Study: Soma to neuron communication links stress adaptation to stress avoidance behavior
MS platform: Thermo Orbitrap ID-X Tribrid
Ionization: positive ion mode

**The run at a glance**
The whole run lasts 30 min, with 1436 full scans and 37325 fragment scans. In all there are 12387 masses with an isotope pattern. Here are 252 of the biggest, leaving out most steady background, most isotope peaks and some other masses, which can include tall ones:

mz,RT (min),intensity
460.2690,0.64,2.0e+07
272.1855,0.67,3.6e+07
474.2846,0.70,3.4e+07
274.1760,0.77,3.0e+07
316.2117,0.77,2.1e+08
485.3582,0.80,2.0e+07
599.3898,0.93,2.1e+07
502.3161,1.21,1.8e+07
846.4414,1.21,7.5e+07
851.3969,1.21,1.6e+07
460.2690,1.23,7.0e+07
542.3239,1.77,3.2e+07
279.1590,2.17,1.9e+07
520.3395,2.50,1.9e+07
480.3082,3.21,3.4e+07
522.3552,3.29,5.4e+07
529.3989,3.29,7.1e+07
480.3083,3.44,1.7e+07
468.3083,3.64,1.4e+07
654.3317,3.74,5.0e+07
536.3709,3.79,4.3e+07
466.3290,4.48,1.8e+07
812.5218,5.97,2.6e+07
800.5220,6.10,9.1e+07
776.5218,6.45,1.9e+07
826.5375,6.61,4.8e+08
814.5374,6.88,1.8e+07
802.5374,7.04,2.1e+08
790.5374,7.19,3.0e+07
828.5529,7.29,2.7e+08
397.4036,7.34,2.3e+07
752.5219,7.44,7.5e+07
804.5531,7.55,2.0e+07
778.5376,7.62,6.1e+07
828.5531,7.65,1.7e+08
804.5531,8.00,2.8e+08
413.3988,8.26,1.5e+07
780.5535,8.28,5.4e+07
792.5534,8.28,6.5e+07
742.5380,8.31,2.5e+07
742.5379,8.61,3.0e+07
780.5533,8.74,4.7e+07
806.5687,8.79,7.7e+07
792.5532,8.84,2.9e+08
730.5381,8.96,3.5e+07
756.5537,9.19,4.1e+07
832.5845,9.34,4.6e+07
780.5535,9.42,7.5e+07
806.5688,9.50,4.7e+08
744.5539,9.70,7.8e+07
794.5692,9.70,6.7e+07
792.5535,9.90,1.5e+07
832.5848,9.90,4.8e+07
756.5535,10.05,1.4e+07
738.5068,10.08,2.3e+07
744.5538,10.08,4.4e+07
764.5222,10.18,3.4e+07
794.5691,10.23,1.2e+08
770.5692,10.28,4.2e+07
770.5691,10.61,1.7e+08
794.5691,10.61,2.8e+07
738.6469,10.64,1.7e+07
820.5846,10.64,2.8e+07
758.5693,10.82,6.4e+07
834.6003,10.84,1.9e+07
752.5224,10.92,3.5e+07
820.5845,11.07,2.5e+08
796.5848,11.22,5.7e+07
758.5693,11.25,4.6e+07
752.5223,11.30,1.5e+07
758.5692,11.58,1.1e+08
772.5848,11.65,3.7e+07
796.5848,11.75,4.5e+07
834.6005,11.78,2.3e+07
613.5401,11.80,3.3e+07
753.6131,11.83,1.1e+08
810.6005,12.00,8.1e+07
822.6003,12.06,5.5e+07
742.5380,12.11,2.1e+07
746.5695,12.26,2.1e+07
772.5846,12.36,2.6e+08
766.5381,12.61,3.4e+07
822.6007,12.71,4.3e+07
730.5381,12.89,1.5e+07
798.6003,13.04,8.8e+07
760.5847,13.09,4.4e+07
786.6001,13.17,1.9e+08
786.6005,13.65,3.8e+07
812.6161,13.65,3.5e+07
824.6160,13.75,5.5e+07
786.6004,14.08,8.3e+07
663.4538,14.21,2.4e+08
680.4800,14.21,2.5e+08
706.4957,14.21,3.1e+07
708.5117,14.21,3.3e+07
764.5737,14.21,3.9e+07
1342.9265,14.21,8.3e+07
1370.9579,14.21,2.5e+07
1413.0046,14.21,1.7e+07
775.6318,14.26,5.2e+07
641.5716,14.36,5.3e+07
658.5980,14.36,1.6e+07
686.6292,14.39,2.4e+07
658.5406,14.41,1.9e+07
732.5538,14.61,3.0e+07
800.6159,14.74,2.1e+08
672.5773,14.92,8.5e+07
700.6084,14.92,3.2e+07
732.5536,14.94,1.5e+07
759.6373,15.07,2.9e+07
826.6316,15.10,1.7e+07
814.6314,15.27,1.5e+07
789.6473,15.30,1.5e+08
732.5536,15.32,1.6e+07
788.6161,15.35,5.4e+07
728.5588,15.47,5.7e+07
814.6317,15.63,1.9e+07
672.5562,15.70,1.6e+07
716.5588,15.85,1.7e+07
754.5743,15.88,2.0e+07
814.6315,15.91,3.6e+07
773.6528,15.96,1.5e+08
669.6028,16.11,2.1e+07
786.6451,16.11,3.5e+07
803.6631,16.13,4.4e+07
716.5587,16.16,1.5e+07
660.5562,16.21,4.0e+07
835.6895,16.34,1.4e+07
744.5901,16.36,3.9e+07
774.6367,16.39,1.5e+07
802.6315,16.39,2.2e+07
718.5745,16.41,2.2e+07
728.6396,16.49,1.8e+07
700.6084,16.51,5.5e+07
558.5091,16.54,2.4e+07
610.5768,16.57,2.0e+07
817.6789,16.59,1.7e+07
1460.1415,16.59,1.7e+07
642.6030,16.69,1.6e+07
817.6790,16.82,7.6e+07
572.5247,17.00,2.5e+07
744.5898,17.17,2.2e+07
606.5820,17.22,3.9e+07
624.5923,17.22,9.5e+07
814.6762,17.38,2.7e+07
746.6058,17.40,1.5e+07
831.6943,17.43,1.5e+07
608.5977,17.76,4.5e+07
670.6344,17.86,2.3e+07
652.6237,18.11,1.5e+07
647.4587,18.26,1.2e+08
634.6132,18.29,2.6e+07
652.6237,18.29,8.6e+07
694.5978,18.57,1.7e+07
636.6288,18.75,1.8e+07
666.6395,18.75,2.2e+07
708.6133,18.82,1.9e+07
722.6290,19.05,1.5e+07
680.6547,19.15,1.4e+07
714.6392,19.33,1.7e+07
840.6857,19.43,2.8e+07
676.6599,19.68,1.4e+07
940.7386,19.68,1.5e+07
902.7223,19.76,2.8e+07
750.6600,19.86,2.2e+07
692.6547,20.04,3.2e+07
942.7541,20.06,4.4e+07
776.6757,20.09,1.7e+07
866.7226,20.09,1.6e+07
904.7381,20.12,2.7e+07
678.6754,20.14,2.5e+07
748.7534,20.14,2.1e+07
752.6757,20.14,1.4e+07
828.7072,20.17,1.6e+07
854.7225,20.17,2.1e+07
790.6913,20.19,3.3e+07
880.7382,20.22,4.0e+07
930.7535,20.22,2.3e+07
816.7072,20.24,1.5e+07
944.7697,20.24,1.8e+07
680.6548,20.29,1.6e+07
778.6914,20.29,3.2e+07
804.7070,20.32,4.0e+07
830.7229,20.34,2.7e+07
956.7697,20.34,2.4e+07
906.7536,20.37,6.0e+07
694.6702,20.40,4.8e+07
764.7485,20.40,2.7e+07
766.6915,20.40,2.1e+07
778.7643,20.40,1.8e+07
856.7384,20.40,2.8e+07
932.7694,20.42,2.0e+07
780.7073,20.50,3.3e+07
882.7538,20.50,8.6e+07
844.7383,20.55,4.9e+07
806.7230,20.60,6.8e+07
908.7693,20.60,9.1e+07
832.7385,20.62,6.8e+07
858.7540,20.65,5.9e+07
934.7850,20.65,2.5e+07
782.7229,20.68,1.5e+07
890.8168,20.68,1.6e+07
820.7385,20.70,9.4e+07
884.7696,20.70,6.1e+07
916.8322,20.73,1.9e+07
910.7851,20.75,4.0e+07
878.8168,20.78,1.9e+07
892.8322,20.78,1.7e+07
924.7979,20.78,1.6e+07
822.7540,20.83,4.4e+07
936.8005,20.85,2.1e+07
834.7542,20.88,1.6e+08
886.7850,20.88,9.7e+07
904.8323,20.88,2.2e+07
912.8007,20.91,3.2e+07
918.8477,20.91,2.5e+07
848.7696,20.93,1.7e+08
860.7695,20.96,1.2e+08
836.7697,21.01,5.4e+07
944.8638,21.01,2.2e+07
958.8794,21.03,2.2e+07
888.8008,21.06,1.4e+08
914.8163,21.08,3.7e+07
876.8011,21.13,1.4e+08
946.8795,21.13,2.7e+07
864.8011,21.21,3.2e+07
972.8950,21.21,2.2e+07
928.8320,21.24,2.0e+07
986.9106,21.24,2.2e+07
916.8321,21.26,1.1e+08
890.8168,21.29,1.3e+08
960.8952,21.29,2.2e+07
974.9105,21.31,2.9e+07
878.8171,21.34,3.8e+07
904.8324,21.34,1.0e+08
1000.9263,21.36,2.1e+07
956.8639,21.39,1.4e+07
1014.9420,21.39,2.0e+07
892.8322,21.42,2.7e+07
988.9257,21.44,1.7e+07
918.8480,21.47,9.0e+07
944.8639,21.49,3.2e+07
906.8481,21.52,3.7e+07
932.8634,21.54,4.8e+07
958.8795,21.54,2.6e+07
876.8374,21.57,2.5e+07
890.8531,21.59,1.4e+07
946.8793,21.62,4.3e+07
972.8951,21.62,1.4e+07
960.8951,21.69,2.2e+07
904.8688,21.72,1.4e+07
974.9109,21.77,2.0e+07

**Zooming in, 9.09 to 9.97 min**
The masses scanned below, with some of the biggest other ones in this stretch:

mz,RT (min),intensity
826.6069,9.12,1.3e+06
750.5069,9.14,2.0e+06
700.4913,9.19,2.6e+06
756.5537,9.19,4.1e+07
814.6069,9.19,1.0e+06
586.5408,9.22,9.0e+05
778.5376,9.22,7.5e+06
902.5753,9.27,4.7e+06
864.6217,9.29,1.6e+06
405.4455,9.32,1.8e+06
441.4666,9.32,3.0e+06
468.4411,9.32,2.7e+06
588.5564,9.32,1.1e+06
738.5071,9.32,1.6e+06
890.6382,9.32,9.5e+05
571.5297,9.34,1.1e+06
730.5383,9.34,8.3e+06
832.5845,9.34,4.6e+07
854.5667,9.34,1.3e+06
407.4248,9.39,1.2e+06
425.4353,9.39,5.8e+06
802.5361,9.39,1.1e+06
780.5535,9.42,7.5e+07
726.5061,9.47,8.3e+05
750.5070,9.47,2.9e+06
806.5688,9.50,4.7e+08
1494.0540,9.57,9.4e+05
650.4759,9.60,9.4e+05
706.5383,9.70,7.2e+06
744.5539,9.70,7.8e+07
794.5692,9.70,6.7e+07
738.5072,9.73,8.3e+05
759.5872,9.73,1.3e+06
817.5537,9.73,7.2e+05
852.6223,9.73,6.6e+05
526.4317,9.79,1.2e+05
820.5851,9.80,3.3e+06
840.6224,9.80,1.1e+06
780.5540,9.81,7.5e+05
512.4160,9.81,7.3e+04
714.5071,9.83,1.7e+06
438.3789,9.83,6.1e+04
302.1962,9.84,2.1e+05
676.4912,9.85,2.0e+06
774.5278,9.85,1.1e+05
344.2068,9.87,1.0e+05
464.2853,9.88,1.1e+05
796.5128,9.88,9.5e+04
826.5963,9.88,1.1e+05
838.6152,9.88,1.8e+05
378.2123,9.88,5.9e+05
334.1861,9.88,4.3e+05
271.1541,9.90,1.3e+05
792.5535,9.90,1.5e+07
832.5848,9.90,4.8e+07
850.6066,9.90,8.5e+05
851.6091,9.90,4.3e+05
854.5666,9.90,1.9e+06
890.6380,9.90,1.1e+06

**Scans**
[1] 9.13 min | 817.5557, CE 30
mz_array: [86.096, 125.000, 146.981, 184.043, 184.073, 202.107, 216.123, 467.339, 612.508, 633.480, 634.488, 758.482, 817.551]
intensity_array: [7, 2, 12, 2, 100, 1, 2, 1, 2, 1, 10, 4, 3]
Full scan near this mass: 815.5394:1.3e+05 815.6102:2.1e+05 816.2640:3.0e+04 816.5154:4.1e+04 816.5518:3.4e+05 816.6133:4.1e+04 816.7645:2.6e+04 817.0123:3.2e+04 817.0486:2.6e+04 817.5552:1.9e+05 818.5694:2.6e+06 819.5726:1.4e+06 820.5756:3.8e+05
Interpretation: Best ion formula, uncertain: C45H80NNaO8P+. Class: Glycerophospholipids. The selected precursor is its M+1 isotope peak.

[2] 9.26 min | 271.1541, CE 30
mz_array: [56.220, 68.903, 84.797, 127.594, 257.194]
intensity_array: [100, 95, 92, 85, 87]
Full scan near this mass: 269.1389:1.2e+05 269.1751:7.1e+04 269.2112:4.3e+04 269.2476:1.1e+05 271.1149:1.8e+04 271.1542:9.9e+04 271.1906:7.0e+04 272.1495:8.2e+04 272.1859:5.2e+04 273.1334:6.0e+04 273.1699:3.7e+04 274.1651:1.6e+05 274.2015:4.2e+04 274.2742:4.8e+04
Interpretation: Best ion formula, uncertain: C14H23O5+. Another ion of the same compound would help confirm this. Some main peaks are unassigned, so the spectrum may be mixed.

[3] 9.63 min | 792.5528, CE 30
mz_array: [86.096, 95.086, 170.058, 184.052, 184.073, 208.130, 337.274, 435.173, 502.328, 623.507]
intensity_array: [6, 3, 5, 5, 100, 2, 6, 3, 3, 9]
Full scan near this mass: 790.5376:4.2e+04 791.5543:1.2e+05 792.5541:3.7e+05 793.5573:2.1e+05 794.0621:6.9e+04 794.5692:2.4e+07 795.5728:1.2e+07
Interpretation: The ion is C45H79NO8P+. Class: Glycerophospholipids.
Peak formulas, by exact mass: 184.073 C5H15NO4P+ | 170.058 C4H13NO4P+ | 86.096 C5H12N+

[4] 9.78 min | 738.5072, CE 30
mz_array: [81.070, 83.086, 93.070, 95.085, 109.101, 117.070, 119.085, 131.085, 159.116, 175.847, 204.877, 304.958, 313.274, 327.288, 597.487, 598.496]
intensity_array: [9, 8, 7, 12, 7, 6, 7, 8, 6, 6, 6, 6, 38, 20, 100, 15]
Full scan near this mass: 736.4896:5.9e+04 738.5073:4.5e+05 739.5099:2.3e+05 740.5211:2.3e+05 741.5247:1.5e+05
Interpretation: phosphatidylethanolamine; PE 36:5; C41H72NO8P; [M+H]+. Only the total of carbons and double bonds is known.
Peak formulas, by exact mass: 598.496 C35H69NO4P+ | 597.487 C39H65O4+ | 327.288 C20H39O3+ | 159.116 C12H15+ | 131.085 C10H11+ | 119.085 C9H11+ | 117.070 C9H9+ | 109.101 C8H13+ | 95.085 C7H11+ | 93.070 C7H9+ | 83.086 C6H11+ | 81.070 C6H9+

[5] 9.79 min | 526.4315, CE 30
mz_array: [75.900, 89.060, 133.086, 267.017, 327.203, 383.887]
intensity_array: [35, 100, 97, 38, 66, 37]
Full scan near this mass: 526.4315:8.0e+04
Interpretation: C27H60NO8+; most likely C27H56O8 as [M+NH4]+. No structure assigned. Class: Organooxygen compounds.

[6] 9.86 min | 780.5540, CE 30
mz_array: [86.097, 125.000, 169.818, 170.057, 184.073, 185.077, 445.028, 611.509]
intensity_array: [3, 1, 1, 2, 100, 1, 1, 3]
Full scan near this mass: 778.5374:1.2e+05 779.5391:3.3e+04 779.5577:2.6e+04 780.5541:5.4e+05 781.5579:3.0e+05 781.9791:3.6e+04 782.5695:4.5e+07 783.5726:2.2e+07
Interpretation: Level 3: PC 36:5 | C44H78NO8P | [M+H]+.
Peak formulas, by exact mass: 184.073 C5H15NO4P+

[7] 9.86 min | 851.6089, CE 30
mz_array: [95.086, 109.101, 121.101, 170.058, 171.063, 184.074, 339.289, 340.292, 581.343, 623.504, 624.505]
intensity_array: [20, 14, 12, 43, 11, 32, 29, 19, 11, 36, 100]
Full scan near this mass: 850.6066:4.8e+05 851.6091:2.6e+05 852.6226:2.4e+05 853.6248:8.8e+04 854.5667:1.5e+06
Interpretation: Small ions: 121.101 C9H13+, 109.101 C8H13+.

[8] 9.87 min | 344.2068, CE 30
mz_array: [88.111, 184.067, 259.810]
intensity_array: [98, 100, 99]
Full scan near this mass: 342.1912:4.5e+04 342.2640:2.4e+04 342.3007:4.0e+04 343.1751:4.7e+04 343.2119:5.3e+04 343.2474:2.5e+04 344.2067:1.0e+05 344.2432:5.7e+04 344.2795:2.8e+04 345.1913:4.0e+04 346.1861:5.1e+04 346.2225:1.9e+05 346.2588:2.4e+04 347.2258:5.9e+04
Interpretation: Best ion formula, uncertain: C17H30NO6+. Another ion of the same compound would help confirm this. Some main peaks are unassigned, so the spectrum may be mixed.

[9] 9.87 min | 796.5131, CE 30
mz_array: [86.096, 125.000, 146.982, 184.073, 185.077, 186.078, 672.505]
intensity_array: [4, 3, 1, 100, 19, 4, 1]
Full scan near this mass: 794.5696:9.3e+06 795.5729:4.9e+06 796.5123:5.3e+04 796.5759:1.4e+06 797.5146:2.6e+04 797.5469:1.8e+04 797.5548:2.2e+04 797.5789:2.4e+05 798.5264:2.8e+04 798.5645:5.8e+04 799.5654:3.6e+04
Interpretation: The ion is C43H75NO10P+.
Ranked candidates for C43H75NO10P [M]+: CCCc1cc(C)c(CCCCCCCCC(=O)OCC(COP(=O)(O)OCC[N+](C)(C)C)OC(=O)CCCCCCCCc2oc(CCC)c(C)c2C)o1 (in silico) 0.06 | CCCc1cc(C)c(CCCCCCCCC(=O)OC(COC(=O)CCCCCCCCc2oc(CCC)c(C)c2C)COP(=O)(O)OCC[N+](C)(C)C)o1 (in silico) 0.05 | other 0.89
Peak formulas, by exact mass: 184.073 C5H15NO4P+

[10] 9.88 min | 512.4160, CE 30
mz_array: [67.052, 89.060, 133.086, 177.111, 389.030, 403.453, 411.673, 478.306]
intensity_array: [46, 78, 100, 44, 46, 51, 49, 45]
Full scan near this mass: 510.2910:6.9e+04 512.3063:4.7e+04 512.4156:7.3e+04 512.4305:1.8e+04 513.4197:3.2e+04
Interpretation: Best ion formula, uncertain: C26H58NO8+. Some main peaks are unassigned, so the spectrum may be mixed.

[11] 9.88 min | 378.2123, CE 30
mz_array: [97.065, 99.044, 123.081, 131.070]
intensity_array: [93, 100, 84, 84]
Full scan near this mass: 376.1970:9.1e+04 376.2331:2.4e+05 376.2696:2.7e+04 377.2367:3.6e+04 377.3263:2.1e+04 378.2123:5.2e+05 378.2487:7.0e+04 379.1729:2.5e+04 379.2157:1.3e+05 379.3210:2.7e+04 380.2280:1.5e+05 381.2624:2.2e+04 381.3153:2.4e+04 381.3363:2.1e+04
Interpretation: The ion is C17H32NO8+. A better scan would help confirm this.
Ranked candidates for C17H28O8 [M+NH4]+: C(OCC(COCC1CO1)(COCC1CO1)COCC1CO1)C1CO1 0.20 | other 0.80
Peak formulas, by exact mass: 131.070 C6H11O3+ | 123.081 C8H11O+ | 99.044 C5H7O2+ | 97.065 C6H9O+

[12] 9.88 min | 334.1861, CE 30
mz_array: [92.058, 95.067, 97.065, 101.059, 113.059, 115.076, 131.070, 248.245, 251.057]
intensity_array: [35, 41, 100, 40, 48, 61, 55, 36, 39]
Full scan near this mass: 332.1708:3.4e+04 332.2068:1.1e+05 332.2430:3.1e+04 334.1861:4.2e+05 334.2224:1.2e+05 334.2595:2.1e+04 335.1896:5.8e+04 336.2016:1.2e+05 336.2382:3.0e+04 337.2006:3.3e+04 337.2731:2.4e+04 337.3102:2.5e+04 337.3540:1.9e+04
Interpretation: Best ion formula, uncertain: C15H28NO7+. A better scan would help confirm this.
Peak formulas, by exact mass: 131.070 C6H11O3+ | 113.059 C6H9O2+ | 101.059 C5H9O2+ | 97.065 C6H9O+

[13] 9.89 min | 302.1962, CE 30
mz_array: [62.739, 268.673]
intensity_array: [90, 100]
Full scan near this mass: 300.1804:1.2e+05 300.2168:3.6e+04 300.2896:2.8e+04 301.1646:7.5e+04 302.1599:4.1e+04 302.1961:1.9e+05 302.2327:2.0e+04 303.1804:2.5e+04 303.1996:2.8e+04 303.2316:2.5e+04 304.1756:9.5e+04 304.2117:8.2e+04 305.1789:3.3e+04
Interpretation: Best ion formula, uncertain: C15H28NO5+. A better scan would help confirm this. Some main peaks are unassigned, so the spectrum may be mixed.

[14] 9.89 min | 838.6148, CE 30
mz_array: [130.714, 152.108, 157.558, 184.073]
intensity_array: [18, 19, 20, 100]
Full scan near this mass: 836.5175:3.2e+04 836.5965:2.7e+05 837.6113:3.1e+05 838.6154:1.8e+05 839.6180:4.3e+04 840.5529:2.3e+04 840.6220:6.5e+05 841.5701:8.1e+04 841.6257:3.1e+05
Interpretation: Best ion formula, uncertain: C47H86N2O8P+.

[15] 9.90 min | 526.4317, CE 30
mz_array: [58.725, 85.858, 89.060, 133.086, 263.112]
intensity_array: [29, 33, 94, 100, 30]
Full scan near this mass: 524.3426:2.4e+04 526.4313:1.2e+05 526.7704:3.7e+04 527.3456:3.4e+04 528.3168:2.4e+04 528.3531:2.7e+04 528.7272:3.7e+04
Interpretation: C27H60NO8+; most likely C27H56O8 as [M+NH4]+. No structure assigned. A better scan would help confirm this.
Ranked candidates for C27H56O8 [M+NH4]+: CCCCCCCCCCCCCOCCOCCOCCOCCOCCOCCOCCO 0.21 | CCCCCCCCCCCC(C)OCCOCCOCCOCCOCCOCCOCCO (in silico) 0.05 | other 0.74

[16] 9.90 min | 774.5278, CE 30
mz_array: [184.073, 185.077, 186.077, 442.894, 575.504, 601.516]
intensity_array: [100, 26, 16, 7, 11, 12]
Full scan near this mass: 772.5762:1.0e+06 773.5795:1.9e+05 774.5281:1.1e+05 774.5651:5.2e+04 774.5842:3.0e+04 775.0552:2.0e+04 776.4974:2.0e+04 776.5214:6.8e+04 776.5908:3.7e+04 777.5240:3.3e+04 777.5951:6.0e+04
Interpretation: Best ion formula, uncertain: C41H77NO10P+.
Peak formulas, by exact mass: 601.516 C39H69O4+ | 575.504 C40H65NO+• | 184.073 C5H15NO4P+

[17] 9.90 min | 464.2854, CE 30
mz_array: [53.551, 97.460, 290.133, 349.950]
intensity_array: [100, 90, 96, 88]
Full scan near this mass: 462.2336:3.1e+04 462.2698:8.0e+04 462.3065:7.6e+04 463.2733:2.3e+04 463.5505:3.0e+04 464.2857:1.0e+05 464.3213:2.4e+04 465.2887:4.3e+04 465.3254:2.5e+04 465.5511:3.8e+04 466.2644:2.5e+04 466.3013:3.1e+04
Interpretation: Best ion formula, uncertain: C22H42NO9+. Another ion of the same compound would help confirm this. Some main peaks are unassigned, so the spectrum may be mixed.

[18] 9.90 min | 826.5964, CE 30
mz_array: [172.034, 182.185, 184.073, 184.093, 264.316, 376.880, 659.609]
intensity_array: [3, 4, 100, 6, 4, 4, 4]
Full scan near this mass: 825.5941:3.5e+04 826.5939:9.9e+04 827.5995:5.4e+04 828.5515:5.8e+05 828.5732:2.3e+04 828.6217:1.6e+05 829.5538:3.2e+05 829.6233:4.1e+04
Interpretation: Best ion formula, uncertain: C46H85NO9P+.
Peak formulas, by exact mass: 184.073 C5H15NO4P+

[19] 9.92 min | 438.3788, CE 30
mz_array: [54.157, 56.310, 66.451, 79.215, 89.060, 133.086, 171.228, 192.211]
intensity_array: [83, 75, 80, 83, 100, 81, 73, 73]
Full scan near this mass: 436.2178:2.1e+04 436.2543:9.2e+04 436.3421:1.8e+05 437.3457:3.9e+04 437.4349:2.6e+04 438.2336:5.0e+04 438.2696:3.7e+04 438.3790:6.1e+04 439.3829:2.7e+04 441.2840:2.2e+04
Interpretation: Best ion formula, uncertain: C23H52NO6+. A better scan would help confirm this. Some main peaks are unassigned, so the spectrum may be mixed. The spectrum may be mixed.

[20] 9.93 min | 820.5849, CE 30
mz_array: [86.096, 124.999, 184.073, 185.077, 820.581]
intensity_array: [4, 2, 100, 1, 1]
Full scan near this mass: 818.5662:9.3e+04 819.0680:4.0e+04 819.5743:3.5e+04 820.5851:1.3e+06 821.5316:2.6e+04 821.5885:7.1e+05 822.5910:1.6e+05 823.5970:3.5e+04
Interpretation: C47H83NO8P+; most likely C47H82NO8P as [M+H]+. No structure assigned. Class: Glycerophospholipids.
Peak formulas, by exact mass: 820.581 precursor | 184.073 C5H15NO4P+

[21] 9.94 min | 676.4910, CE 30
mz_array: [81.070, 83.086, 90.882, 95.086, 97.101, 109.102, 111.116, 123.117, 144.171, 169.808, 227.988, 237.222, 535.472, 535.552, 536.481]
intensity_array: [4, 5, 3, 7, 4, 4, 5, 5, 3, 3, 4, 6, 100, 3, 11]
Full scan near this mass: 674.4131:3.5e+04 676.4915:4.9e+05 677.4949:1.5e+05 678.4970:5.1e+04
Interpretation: [M+H]+ of PE 31:1, C36H70NO8P (rule-based lipid annotation). Sum composition; the individual chains are not resolved.
Peak formulas, by exact mass: 535.472 C34H63O4+ | 237.222 C16H29O+ | 123.117 C9H15+ | 111.116 C8H15+ | 97.101 C7H13+ | 95.086 C7H11+ | 83.086 C6H11+

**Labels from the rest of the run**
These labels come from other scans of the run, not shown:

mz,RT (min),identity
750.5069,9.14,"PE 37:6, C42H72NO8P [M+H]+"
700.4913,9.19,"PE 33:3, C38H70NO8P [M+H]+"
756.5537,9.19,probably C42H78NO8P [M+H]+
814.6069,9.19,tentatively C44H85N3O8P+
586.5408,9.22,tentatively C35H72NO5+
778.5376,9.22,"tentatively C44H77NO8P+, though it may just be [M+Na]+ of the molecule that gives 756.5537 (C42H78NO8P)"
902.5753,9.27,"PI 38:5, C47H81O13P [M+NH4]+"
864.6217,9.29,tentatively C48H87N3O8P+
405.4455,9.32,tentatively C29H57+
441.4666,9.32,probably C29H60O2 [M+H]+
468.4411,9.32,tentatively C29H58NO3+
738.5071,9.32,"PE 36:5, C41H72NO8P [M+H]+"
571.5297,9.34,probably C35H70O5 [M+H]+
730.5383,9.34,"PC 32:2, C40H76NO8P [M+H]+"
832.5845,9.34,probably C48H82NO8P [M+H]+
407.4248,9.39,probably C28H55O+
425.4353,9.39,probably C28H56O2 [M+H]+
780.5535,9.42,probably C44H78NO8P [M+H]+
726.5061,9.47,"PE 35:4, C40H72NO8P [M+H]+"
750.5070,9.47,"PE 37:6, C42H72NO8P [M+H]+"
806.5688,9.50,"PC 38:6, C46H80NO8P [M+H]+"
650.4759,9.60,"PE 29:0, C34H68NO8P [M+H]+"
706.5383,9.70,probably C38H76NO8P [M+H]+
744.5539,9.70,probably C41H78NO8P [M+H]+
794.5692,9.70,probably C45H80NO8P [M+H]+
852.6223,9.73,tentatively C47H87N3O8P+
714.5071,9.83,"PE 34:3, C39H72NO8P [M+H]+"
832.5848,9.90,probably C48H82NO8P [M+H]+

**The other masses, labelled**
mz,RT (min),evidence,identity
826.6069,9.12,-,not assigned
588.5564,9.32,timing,probably [M+NH4]+ of the molecule that gives 571.5297 (C35H70O5)
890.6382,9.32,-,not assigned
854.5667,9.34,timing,probably [M+Na]+ of the molecule that gives 832.5845 (C48H82NO8P)
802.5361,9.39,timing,probably [M+Na]+ of the molecule that gives 780.5535 (C44H78NO8P)
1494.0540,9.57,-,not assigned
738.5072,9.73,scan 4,"PE 36:5, C41H72NO8P [M+H]+"
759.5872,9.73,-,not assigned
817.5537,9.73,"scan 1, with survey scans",probably an isotope peak of 816.5512
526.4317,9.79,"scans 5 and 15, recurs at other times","probably C27H56O8 [M+NH4]+ (perhaps background, or a peak's tail)"
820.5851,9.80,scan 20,probably C47H82NO8P [M+H]+
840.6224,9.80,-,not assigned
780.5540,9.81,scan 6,"PC 36:5, C44H78NO8P [M+H]+"
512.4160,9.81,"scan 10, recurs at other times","tentatively C26H58NO8+ (the spectrum may be mixed) (perhaps background, or a peak's tail)"
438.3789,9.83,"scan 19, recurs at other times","tentatively C23H52NO6+ (the spectrum may be mixed) (perhaps background, or a peak's tail)"
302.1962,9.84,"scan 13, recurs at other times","tentatively C15H28NO5+ (the spectrum may be mixed) (perhaps background, or a peak's tail)"
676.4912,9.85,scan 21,"PE 31:1, C36H70NO8P [M+H]+"
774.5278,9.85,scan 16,tentatively C41H77NO10P+
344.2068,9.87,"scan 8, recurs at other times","tentatively C17H30NO6+ (the spectrum may be mixed) (perhaps background, or a peak's tail)"
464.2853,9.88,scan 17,tentatively C22H42NO9+ (the spectrum may be mixed)
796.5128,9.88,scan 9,C43H75NO10P+
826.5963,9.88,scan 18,tentatively C46H85NO9P+
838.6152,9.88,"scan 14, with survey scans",probably an isotope peak of 837.6119
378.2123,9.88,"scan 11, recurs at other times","probably C17H32NO8+ (perhaps background, or a peak's tail)"
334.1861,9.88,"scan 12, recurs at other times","tentatively C15H28NO7+ (perhaps background, or a peak's tail)"
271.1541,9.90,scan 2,tentatively C14H23O5+ (the spectrum may be mixed)
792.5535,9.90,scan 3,C45H79NO8P+
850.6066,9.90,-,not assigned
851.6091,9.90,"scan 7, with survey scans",probably an isotope peak of 850.6066
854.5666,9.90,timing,probably [M+Na]+ of the molecule that gives 832.5848 (C48H82NO8P)
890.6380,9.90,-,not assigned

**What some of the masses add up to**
- At 9.34 min, 2 masses probably come from one molecule, C48H82NO8P: 832.5845 [M+H]+ and 854.5667 [M+Na]+.
- At 9.34 min, 2 masses probably come from one molecule, C35H70O5: 571.5297 [M+H]+ and 588.5564 [M+NH4]+.
- At 9.42 min, 2 masses probably come from one molecule, C44H78NO8P: 780.5535 [M+H]+ and 802.5361 [M+Na]+.
- At 9.90 min, 2 masses probably come from one molecule, C48H82NO8P: 832.5848 [M+H]+ and 854.5666 [M+Na]+.